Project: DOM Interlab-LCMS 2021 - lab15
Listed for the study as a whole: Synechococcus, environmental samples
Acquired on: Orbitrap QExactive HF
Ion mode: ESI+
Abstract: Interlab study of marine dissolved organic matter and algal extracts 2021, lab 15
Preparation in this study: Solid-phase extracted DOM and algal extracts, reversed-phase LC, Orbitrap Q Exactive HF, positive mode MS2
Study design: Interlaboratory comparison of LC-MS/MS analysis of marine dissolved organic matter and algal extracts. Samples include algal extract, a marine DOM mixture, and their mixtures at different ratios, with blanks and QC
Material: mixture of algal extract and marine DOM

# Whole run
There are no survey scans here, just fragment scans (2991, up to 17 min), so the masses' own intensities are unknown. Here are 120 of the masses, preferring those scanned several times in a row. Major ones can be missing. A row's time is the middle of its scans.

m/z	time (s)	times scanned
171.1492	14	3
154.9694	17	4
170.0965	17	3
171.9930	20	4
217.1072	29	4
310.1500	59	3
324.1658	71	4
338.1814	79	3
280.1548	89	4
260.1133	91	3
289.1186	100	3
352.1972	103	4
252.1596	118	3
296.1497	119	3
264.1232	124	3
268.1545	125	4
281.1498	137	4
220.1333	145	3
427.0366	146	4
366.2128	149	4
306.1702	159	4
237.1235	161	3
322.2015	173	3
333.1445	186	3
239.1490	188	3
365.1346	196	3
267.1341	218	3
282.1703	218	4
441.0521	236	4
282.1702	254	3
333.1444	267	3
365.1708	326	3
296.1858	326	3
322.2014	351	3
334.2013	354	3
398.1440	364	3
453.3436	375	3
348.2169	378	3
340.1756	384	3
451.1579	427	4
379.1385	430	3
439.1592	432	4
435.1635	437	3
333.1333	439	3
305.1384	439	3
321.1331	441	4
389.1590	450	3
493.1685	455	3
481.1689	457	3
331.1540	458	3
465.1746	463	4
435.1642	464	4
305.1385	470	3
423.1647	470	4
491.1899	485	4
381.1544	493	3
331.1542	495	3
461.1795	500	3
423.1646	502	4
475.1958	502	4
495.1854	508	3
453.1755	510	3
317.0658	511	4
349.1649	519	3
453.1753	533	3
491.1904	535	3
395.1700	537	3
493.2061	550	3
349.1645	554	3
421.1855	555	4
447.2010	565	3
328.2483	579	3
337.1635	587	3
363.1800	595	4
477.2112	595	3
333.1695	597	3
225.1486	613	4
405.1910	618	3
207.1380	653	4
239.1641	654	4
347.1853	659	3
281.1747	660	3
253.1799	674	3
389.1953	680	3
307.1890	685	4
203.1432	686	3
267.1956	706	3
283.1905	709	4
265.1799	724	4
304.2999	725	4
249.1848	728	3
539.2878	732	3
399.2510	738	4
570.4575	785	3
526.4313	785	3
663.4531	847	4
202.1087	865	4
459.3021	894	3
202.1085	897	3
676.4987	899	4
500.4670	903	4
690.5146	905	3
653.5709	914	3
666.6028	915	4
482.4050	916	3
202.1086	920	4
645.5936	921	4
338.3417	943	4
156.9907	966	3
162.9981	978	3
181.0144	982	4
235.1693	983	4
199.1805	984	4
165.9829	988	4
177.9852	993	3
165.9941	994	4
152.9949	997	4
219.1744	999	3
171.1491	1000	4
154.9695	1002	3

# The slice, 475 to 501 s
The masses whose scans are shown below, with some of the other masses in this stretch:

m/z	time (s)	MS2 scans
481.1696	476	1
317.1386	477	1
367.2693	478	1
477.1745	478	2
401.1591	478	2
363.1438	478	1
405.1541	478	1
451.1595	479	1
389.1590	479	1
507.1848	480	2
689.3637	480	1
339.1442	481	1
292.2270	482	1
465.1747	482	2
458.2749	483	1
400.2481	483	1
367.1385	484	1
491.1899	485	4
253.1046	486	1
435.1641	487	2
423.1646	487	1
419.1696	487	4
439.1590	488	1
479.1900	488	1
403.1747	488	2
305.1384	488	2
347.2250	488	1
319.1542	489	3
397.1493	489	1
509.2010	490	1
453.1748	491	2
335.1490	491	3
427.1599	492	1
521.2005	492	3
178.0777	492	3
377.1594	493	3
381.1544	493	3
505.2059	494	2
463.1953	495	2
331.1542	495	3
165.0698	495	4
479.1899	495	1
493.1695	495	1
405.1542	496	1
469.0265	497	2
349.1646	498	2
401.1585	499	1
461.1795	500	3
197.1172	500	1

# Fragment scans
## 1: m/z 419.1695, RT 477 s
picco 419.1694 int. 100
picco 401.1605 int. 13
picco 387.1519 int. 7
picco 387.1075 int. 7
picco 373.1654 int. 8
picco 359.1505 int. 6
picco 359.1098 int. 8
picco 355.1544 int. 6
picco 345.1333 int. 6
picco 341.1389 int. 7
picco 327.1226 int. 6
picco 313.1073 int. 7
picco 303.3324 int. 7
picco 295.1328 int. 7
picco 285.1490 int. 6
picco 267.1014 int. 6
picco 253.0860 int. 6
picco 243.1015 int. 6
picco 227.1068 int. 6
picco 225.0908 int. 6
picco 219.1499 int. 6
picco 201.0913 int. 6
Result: Ion formula C22H27O8+; adduct and structure open. Confidence 0.98.
Peak formulas, by exact mass:
419.1694 C22H27O8+ (precursor)
401.1605 C22H25O7+ loss of H2O
373.1654 C21H25O6+ loss of CH2O2
359.1505 C20H23O6+ loss of C2H4O2
355.1544 C21H23O5+ loss of CH2O2 + H2O
345.1333 C19H21O6+ loss of C3H6O2
341.1389 C20H21O5+ loss of C2H6O3
327.1226 C19H19O5+ loss of C3H8O3
313.1073 C18H17O5+ loss of C4H10O3
295.1328 C19H19O3+ loss of C3H8O5
285.1490 C18H21O3+ loss of C4H6O5
267.1014 C17H15O3+ loss of C5H12O5
253.0860 C16H13O3+ loss of C6H14O5
243.1015 C15H15O3+ loss of C7H12O5
227.1068 C15H15O2+ loss of C7H12O6
225.0908 C15H13O2+ loss of C7H14O6
201.0913 C13H13O2+

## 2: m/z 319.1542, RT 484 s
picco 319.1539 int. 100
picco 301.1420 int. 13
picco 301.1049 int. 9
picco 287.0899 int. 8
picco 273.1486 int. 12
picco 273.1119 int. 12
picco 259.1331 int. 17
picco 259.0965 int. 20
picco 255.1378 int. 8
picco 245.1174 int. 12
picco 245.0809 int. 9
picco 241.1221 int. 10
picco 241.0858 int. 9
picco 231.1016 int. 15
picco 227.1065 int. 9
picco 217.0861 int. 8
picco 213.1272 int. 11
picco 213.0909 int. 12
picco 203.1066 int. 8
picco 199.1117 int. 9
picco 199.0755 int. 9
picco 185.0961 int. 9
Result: Ion formula C18H23O5+; adduct and structure open. Confidence 0.99.
Peak formulas, by exact mass:
319.1539 C18H23O5+ (precursor)
273.1486 C17H21O3+ loss of CH2O2
259.1331 C16H19O3+ loss of C2H4O2
259.0965 C15H15O4+ loss of C3H8O
255.1378 C17H19O2+ loss of CH2O2 + H2O
245.1174 C15H17O3+ loss of C3H6O2
245.0809 C14H13O4+ loss of C4H10O
241.1221 C16H17O2+ loss of C2H6O3
241.0858 C15H13O3+
231.1016 C14H15O3+ loss of C4H8O2
227.1065 C15H15O2+ loss of C3H8O3
217.0861 C13H13O3+ loss of C5H10O2
213.1272 C15H17O+ loss of C3H6O4
213.0909 C14H13O2+ loss of C4H10O3
203.1066 C13H15O2+ loss of C5H8O3
199.1117 C14H15O+ loss of C4H8O4
199.0755 C13H11O2+ loss of C5H12O3
185.0961 C13H13O+ loss of C5H10O4

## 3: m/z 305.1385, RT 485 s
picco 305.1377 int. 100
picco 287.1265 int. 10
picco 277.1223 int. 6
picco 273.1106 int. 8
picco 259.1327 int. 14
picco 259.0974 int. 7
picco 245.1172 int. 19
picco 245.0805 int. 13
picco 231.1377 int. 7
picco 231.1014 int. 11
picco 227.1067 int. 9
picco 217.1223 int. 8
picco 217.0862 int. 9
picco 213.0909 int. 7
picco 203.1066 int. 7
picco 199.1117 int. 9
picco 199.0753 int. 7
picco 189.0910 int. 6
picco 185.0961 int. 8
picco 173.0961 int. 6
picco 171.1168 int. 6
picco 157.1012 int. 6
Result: Ion formula C17H21O5+; adduct and structure open. Confidence 1.00.
Peak formulas, by exact mass:
305.1377 C17H21O5+ (precursor)
259.1327 C16H19O3+ loss of CH2O2
259.0974 C15H15O4+ loss of C2H6O
245.1172 C15H17O3+ loss of C2H4O2
231.1014 C14H15O3+ loss of C3H6O2
227.1067 C15H15O2+ loss of C2H6O3
217.1223 C14H17O2+ loss of C3H4O3
217.0862 C13H13O3+ loss of C4H8O2
213.0909 C14H13O2+ loss of C3H8O3
203.1066 C13H15O2+ loss of C4H6O3
199.1117 C14H15O+ loss of C3H6O4
199.0753 C13H11O2+ loss of C4H10O3
189.0910 C12H13O2+ loss of C5H8O3
185.0961 C13H13O+ loss of C4H8O4
173.0961 C12H13O+ loss of C5H8O4
171.1168 C13H15+ loss of C4H6O5
157.1012 C12H13+ loss of C5H8O5

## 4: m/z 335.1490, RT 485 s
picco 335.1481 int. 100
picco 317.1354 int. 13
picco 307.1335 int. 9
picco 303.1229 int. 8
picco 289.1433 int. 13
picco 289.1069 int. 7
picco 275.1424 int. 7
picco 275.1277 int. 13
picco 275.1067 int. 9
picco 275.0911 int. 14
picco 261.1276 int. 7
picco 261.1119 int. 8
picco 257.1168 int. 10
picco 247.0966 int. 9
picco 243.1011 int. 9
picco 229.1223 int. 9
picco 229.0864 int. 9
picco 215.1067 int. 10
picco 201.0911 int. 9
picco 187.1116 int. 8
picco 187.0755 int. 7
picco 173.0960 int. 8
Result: Ion formula C18H23O6+; adduct and structure open. Confidence 0.92.
Peak formulas, by exact mass:
335.1481 C18H23O6+ (precursor)
303.1229 C17H19O5+ loss of CH4O
289.1433 C17H21O4+ loss of CH2O2
289.1069 C16H17O5+ loss of C2H6O
275.1277 C16H19O4+ loss of C2H4O2
261.1119 C15H17O4+ loss of C3H6O2
247.0966 C14H15O4+ loss of C4H8O2
229.1223 C15H17O2+ loss of C3H6O4
229.0864 C14H13O3+ loss of C4H10O3
215.1067 C14H15O2+ loss of C4H8O4
201.0911 C13H13O2+ loss of C5H10O4
187.1116 C13H15O+ loss of C5H8O5
187.0755 C12H11O2+ loss of C6H12O4
173.0960 C12H13O+ loss of C6H10O5

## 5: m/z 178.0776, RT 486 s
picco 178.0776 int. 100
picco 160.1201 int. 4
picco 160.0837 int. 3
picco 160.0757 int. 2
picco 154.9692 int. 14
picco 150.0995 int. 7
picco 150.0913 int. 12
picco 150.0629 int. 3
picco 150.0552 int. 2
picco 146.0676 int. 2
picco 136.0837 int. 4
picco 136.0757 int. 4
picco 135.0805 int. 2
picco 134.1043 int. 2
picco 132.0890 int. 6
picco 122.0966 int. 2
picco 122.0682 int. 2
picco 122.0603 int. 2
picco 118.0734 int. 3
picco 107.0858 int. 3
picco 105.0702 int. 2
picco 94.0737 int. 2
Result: No formula scored well. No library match.

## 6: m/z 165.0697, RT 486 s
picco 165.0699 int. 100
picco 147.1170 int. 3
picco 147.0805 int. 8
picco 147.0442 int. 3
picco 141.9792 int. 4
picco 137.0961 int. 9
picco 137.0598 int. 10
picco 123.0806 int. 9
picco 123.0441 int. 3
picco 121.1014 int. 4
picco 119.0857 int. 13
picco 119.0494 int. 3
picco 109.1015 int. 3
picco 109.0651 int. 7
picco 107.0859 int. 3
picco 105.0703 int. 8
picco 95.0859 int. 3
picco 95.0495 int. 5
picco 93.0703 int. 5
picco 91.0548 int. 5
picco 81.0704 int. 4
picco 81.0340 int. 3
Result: By mass alone: 91.0548 C7H7+. Often a marker: 91.0548 (benzyl or tropylium); isomers are possible. No formula scored well. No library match.

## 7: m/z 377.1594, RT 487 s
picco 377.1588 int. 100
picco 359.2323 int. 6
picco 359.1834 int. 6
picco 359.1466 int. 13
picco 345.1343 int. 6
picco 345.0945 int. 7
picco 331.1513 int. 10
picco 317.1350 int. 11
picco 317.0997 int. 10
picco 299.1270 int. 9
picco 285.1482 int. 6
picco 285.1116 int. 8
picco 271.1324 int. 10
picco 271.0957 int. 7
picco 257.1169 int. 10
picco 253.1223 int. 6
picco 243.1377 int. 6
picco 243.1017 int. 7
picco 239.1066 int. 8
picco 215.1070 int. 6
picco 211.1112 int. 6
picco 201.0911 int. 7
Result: Ion formula C20H25O7+; adduct and structure open. This scan alone may not settle the call.

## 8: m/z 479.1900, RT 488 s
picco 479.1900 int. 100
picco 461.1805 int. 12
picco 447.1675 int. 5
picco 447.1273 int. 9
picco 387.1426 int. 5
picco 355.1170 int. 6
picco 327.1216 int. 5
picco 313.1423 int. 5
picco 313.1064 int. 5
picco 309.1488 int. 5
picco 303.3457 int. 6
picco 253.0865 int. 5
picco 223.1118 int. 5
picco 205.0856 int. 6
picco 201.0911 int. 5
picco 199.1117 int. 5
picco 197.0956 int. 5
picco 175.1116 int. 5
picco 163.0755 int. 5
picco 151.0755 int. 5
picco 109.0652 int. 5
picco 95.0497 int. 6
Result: Best ion formula, uncertain: C24H31O10+. This scan alone may not settle the call. Confidence 0.63.
Peak formulas, by exact mass:
479.1900 C24H31O10+ (precursor)
461.1805 C24H29O9+ loss of H2O
447.1675 C23H27O9+ loss of CH4O
309.1488 C20H21O3+ loss of C4H10O7
253.0865 C16H13O3+
223.1118 C16H15O+
205.0856 C12H13O3+
201.0911 C13H13O2+
199.1117 C14H15O+
175.1116 C12H15O+
163.0755 C10H11O2+
151.0755 C9H11O2+
109.0652 C7H9O+
95.0497 C6H7O+

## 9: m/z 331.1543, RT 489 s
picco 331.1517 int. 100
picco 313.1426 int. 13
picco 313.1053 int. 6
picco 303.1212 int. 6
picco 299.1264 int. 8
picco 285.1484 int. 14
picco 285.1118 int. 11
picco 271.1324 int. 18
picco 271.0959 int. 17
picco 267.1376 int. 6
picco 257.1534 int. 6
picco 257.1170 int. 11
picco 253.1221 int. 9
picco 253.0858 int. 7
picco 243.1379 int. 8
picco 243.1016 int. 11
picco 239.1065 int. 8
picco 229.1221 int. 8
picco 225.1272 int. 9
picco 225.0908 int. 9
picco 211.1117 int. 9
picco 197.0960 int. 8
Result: No formula scored well. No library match.

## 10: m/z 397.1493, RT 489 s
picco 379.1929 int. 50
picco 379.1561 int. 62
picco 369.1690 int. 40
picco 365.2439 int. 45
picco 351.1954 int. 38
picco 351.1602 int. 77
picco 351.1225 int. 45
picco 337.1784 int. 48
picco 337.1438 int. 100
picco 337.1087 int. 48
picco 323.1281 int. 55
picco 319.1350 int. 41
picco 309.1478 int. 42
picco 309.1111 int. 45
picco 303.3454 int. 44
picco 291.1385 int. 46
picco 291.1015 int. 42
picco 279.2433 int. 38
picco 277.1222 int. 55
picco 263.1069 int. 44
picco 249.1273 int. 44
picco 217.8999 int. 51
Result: Best ion formula, uncertain: C19H25O9+. The call may need more than this one scan. Much of the strong signal is not assigned to this ion.

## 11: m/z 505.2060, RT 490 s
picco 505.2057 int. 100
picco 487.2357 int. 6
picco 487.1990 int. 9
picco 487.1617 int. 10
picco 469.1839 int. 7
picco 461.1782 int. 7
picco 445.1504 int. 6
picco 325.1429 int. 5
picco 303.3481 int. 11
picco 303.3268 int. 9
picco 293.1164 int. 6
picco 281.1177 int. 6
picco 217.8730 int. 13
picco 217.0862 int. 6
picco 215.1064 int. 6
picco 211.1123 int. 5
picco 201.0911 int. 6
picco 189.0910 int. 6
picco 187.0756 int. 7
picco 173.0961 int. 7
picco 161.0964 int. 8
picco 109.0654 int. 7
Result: Best ion formula, uncertain: C26H33O10+. Confidence 0.58.
Peak formulas, by exact mass:
505.2057 C26H33O10+ (precursor)
487.1990 C26H31O9+ loss of H2O
445.1504 C23H25O9+ loss of C3H8O
281.1177 C18H17O3+
217.0862 C13H13O3+
215.1064 C14H15O2+
211.1123 C15H15O+
201.0911 C13H13O2+
189.0910 C12H13O2+
187.0756 C12H11O2+
173.0961 C12H13O+
161.0964 C11H13O+
109.0654 C7H9O+

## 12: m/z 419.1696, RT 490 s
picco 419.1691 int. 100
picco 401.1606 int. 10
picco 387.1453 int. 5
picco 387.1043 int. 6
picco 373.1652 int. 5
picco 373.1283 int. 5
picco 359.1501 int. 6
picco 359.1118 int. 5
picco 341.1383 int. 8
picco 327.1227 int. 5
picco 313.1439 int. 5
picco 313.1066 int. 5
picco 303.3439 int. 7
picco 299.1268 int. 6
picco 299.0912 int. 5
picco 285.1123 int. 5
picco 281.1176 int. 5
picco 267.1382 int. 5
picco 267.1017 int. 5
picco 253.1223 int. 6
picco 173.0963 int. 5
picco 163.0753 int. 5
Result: Ion formula C22H27O8+; adduct and structure open. Confidence 0.98.
Peak formulas, by exact mass:
419.1691 C22H27O8+ (precursor)
401.1606 C22H25O7+ loss of H2O
387.1453 C21H23O7+ loss of CH4O
373.1652 C21H25O6+ loss of CH2O2
373.1283 C20H21O7+ loss of C2H6O
359.1501 C20H23O6+ loss of C2H4O2
341.1383 C20H21O5+ loss of C2H6O3
327.1227 C19H19O5+ loss of C3H8O3
313.1439 C19H21O4+ loss of C3H6O4
299.0912 C17H15O5+ loss of C5H12O3
285.1123 C17H17O4+ loss of C5H10O4
281.1176 C18H17O3+ loss of C4H10O5
267.1382 C18H19O2+ loss of C4H8O6
267.1017 C17H15O3+ loss of C5H12O5
253.1223 C17H17O2+ loss of C5H10O6
173.0963 C12H13O+
163.0753 C10H11O2+

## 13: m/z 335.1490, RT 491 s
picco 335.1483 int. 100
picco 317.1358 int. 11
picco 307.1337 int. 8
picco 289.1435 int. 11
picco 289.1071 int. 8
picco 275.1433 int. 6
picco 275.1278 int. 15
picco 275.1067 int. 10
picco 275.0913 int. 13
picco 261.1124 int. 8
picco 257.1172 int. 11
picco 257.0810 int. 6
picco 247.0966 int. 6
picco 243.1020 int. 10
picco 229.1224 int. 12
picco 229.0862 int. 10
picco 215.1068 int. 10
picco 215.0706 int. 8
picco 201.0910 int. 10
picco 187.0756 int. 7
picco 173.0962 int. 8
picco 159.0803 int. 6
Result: Ion formula C18H23O6+; adduct and structure open. Confidence 0.94.
Peak formulas, by exact mass:
335.1483 C18H23O6+ (precursor)
289.1435 C17H21O4+ loss of CH2O2
289.1071 C16H17O5+ loss of C2H6O
275.1278 C16H19O4+ loss of C2H4O2
275.0913 C15H15O5+ loss of C3H8O
261.1124 C15H17O4+ loss of C3H6O2
257.1172 C16H17O3+ loss of C2H6O3
257.0810 C15H13O4+
247.0966 C14H15O4+ loss of C4H8O2
243.1020 C15H15O3+ loss of C3H8O3
229.1224 C15H17O2+ loss of C3H6O4
229.0862 C14H13O3+ loss of C4H10O3
215.1068 C14H15O2+ loss of C4H8O4
215.0706 C13H11O3+ loss of C5H12O3
201.0910 C13H13O2+ loss of C5H10O4
187.0756 C12H11O2+ loss of C6H12O4
173.0962 C12H13O+ loss of C6H10O5
159.0803 C11H11O+ loss of C7H12O5

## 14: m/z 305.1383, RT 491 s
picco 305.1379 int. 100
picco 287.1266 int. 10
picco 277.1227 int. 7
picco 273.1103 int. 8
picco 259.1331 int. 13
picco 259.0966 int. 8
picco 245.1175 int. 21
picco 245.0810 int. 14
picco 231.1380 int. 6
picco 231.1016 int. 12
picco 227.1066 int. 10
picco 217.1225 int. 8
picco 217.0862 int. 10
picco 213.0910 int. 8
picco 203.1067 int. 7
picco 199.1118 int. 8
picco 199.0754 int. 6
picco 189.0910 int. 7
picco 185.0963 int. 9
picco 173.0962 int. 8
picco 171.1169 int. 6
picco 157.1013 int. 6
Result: Ion formula C17H21O5+; adduct and structure open. Confidence 1.00.
Peak formulas, by exact mass:
305.1379 C17H21O5+ (precursor)
259.1331 C16H19O3+ loss of CH2O2
259.0966 C15H15O4+ loss of C2H6O
245.1175 C15H17O3+ loss of C2H4O2
245.0810 C14H13O4+ loss of C3H8O
231.1380 C15H19O2+ loss of C2H2O3
231.1016 C14H15O3+ loss of C3H6O2
227.1066 C15H15O2+ loss of C2H6O3
217.1225 C14H17O2+ loss of C3H4O3
217.0862 C13H13O3+ loss of C4H8O2
213.0910 C14H13O2+ loss of C3H8O3
203.1067 C13H15O2+ loss of C4H6O3
199.1118 C14H15O+ loss of C3H6O4
199.0754 C13H11O2+ loss of C4H10O3
189.0910 C12H13O2+ loss of C5H8O3
185.0963 C13H13O+ loss of C4H8O4
173.0962 C12H13O+ loss of C5H8O4
171.1169 C13H15+ loss of C4H6O5
157.1013 C12H13+ loss of C5H8O5

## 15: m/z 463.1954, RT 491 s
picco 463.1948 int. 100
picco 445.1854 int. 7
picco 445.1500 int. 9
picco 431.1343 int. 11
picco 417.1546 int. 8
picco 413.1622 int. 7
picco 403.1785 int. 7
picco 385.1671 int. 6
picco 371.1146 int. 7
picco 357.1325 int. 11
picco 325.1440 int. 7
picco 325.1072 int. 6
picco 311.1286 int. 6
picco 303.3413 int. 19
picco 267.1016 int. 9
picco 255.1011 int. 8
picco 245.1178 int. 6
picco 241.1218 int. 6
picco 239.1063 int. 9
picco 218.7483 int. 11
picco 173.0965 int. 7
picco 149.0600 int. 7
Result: Precursor loses H2O to 445.1854, C2H6O to 417.1546. No formula scored well. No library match.

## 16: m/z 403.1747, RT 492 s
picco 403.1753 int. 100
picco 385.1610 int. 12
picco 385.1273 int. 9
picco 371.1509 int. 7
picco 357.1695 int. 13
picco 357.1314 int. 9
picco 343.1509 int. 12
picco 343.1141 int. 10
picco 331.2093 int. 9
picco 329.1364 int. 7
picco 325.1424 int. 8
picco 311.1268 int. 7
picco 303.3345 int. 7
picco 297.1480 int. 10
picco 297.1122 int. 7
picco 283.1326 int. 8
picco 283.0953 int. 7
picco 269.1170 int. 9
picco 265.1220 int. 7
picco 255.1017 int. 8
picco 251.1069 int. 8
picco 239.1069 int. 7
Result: Ion formula C22H27O7+; adduct and structure open. This scan alone may not settle the call.

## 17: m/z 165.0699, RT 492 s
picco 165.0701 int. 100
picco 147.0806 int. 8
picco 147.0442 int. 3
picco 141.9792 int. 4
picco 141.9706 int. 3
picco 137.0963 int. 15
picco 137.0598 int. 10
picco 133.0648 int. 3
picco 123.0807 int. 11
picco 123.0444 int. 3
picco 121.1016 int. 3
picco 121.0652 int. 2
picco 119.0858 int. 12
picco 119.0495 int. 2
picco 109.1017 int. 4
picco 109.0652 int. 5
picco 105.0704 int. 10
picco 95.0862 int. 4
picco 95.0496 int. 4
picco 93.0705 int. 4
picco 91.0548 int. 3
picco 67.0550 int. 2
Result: By mass alone: 91.0548 C7H7+. Often a marker: 91.0548 (benzyl or tropylium); isomers are possible. No formula scored well. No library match.

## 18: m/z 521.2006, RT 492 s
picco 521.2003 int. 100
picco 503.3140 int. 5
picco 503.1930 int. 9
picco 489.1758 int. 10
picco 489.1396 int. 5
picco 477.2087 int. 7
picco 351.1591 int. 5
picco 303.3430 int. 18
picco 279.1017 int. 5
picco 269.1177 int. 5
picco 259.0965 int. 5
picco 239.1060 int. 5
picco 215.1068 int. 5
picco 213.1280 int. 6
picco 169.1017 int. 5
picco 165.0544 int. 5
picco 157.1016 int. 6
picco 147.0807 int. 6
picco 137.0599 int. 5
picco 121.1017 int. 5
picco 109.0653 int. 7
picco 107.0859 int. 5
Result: Precursor loses H2O to 503.1930, CH4O to 489.1758. By mass alone: 169.1017 C13H13+, 157.1016 C12H13+, 121.1017 C9H13+, 109.0653 C7H9O+, 107.0859 C8H11+. No formula scored well. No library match.

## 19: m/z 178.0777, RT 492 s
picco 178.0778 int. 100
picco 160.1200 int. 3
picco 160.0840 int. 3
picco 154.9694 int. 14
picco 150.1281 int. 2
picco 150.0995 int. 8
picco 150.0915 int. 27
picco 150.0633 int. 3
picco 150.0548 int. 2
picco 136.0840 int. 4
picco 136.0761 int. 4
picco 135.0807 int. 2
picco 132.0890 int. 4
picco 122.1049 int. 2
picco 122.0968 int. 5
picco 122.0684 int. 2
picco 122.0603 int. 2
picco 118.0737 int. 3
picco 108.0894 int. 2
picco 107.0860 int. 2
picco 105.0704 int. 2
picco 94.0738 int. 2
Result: No formula scored well. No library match.

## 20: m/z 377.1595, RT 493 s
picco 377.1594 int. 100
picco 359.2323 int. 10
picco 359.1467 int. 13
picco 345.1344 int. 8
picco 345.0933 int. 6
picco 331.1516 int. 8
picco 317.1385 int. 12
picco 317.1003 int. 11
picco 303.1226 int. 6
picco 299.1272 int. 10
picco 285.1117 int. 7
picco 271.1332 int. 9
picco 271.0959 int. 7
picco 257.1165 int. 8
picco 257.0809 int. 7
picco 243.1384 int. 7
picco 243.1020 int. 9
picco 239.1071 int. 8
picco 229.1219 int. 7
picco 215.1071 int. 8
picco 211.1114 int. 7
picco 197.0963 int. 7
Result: Ion C20H25O7+, likely [M+H]+ of C20H24O7; structure open. Confidence 0.84.
Peak formulas, by exact mass:
377.1594 C20H25O7+ (precursor)
345.1344 C19H21O6+ loss of CH4O
317.1385 C18H21O5+ loss of C2H4O2
303.1226 C17H19O5+ loss of C3H6O2
271.1332 C17H19O3+ loss of C3H6O4
257.0809 C15H13O4+ loss of C5H12O3
243.1384 C16H19O2+ loss of C4H6O5
243.1020 C15H15O3+ loss of C5H10O4
239.1071 C16H15O2+ loss of C4H10O5
215.1071 C14H15O2+ loss of C6H10O5
197.0963 C14H13O+ loss of C6H12O6

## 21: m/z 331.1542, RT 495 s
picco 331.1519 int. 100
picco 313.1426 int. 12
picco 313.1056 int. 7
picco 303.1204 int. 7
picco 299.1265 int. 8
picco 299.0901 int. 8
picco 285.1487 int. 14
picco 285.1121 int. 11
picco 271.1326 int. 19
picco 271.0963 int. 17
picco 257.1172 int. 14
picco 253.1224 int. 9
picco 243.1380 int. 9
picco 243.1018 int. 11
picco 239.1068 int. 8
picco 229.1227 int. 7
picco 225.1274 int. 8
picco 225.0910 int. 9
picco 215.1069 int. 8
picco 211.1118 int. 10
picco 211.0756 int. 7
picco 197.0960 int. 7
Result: Precursor loses CH2O2 to 285.1487. No formula scored well. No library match.

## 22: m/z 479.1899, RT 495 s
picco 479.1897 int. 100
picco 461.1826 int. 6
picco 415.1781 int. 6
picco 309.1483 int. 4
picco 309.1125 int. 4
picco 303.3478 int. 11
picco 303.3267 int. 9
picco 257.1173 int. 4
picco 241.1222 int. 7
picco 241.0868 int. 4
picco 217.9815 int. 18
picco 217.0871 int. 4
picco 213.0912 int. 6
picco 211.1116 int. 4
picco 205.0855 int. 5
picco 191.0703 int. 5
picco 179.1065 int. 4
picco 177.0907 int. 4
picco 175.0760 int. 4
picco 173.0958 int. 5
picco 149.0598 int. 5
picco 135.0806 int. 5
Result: By mass alone: 135.0806 C9H11O+. No formula scored well. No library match.

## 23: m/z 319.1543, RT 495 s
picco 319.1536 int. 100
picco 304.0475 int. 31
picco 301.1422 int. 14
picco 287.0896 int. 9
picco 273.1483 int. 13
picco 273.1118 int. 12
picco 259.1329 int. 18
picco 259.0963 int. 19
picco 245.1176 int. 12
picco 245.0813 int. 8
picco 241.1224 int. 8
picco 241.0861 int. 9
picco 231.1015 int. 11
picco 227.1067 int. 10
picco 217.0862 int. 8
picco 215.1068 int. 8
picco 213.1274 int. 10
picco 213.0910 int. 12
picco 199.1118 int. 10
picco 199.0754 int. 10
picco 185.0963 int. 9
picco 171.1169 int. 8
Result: Ion formula C18H23O5+; adduct and structure open. Confidence 1.00.
Peak formulas, by exact mass:
319.1536 C18H23O5+ (precursor)
259.1329 C16H19O3+ loss of C2H4O2
259.0963 C15H15O4+ loss of C3H8O
245.1176 C15H17O3+ loss of C3H6O2
245.0813 C14H13O4+ loss of C4H10O
241.1224 C16H17O2+ loss of C2H6O3
241.0861 C15H13O3+
231.1015 C14H15O3+ loss of C4H8O2
227.1067 C15H15O2+ loss of C3H8O3
217.0862 C13H13O3+ loss of C5H10O2
215.1068 C14H15O2+ loss of C4H8O3
213.1274 C15H17O+ loss of C3H6O4
213.0910 C14H13O2+ loss of C4H10O3
199.1118 C14H15O+ loss of C4H8O4
199.0754 C13H11O2+ loss of C5H12O3
185.0963 C13H13O+ loss of C5H10O4
171.1169 C13H15+ loss of C5H8O5

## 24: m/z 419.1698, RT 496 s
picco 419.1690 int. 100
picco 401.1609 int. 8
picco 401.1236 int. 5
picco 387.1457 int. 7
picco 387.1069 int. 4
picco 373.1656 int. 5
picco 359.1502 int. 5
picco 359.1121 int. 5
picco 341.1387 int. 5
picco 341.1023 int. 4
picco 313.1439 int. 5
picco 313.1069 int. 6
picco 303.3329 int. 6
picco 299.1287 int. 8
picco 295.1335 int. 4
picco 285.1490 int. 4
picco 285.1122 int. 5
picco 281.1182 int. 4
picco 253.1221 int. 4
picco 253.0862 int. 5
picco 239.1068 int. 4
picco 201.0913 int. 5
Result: Ion formula C22H27O8+; adduct and structure open. Confidence 1.00.
Peak formulas, by exact mass:
419.1690 C22H27O8+ (precursor)
401.1609 C22H25O7+ loss of H2O
387.1457 C21H23O7+ loss of CH4O
373.1656 C21H25O6+ loss of CH2O2
359.1502 C20H23O6+ loss of C2H4O2
341.1387 C20H21O5+ loss of C2H6O3
341.1023 C19H17O6+
313.1439 C19H21O4+ loss of C3H6O4
313.1069 C18H17O5+ loss of C4H10O3
299.1287 C18H19O4+ loss of C4H8O4
295.1335 C19H19O3+ loss of C3H8O5
285.1490 C18H21O3+ loss of C4H6O5
285.1122 C17H17O4+ loss of C5H10O4
281.1182 C18H17O3+ loss of C4H10O5
253.1221 C17H17O2+ loss of C5H10O6
253.0862 C16H13O3+ loss of C6H14O5
239.1068 C16H15O2+ loss of C6H12O6
201.0913 C13H13O2+

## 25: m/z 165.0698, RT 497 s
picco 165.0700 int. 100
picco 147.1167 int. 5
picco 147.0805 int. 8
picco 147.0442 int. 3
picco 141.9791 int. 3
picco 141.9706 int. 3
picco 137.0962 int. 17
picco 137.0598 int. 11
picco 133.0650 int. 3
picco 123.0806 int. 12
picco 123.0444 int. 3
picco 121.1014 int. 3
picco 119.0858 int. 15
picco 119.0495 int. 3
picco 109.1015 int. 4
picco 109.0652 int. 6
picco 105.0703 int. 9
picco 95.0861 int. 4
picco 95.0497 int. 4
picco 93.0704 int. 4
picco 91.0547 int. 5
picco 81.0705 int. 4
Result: By mass alone: 91.0547 C7H7+. Often a marker: 91.0547 (benzyl or tropylium); isomers are possible. No formula scored well. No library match.

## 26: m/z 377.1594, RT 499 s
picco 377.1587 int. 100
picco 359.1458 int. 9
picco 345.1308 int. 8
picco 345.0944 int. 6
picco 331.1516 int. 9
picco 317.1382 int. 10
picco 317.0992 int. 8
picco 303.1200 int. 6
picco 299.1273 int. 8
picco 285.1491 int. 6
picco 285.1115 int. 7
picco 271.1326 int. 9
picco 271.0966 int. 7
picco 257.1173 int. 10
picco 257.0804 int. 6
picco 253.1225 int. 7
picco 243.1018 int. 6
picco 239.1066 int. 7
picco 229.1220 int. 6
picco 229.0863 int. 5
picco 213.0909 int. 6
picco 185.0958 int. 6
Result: Ion formula C20H25O7+; adduct and structure open. Confidence 0.99.
Peak formulas, by exact mass:
377.1587 C20H25O7+ (precursor)
317.1382 C18H21O5+ loss of C2H4O2
285.1491 C18H21O3+ loss of C2H4O4
271.0966 C16H15O4+ loss of C4H10O3
257.1173 C16H17O3+ loss of C4H8O4
253.1225 C17H17O2+ loss of C3H8O5
243.1018 C15H15O3+ loss of C5H10O4
239.1066 C16H15O2+ loss of C4H10O5
229.0863 C14H13O3+ loss of C6H12O4
213.0909 C14H13O2+ loss of C6H12O5
185.0958 C13H13O+ loss of C7H12O6

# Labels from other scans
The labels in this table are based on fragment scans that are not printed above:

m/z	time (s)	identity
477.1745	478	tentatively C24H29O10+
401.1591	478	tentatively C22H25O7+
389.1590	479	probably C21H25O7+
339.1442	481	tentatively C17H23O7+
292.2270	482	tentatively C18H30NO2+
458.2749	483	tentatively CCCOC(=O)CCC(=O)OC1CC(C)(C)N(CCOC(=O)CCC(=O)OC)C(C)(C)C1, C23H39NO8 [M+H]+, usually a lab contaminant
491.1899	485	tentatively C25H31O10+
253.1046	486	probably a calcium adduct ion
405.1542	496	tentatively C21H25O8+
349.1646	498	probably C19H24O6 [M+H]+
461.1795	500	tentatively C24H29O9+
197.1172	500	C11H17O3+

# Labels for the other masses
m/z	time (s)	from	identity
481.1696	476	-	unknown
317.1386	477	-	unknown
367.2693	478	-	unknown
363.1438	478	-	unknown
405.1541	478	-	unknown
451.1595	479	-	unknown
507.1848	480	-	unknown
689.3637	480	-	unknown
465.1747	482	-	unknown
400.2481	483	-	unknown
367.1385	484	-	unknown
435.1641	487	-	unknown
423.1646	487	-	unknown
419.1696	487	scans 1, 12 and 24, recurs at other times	C22H27O8+ (perhaps background, or a peak's tail)
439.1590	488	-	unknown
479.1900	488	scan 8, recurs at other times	tentatively C24H31O10+ (perhaps background, or a peak's tail)
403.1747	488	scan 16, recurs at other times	probably C22H27O7+ (perhaps background, or a peak's tail)
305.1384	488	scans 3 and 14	C17H21O5+
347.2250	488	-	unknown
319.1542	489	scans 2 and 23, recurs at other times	C18H23O5+ (perhaps background, or a peak's tail)
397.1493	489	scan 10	tentatively C19H25O9+ (the spectrum may be mixed)
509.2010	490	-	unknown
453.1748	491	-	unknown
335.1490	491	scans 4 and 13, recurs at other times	C18H23O6+ (perhaps background, or a peak's tail)
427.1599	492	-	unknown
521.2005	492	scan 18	unknown
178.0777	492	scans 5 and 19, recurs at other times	unknown (perhaps background, or a peak's tail)
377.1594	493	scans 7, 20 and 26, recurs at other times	probably C20H24O7 [M+H]+ (perhaps background, or a peak's tail)
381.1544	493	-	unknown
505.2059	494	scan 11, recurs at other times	tentatively C26H33O10+ (perhaps background, or a peak's tail)
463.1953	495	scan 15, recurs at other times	unknown (perhaps background, or a peak's tail)
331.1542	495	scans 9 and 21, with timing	probably [M+H-H2O]+ of the molecule that gives 349.1646 (C19H24O6)
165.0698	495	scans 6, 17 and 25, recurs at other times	unknown (perhaps background, or a peak's tail)
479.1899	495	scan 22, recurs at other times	unknown (perhaps background, or a peak's tail)
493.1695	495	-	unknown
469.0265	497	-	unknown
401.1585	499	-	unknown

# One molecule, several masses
- At 498 s, 2 masses probably come from one molecule, C19H24O6: 349.1646 [M+H]+ and 331.1542 [M+H-H2O]+.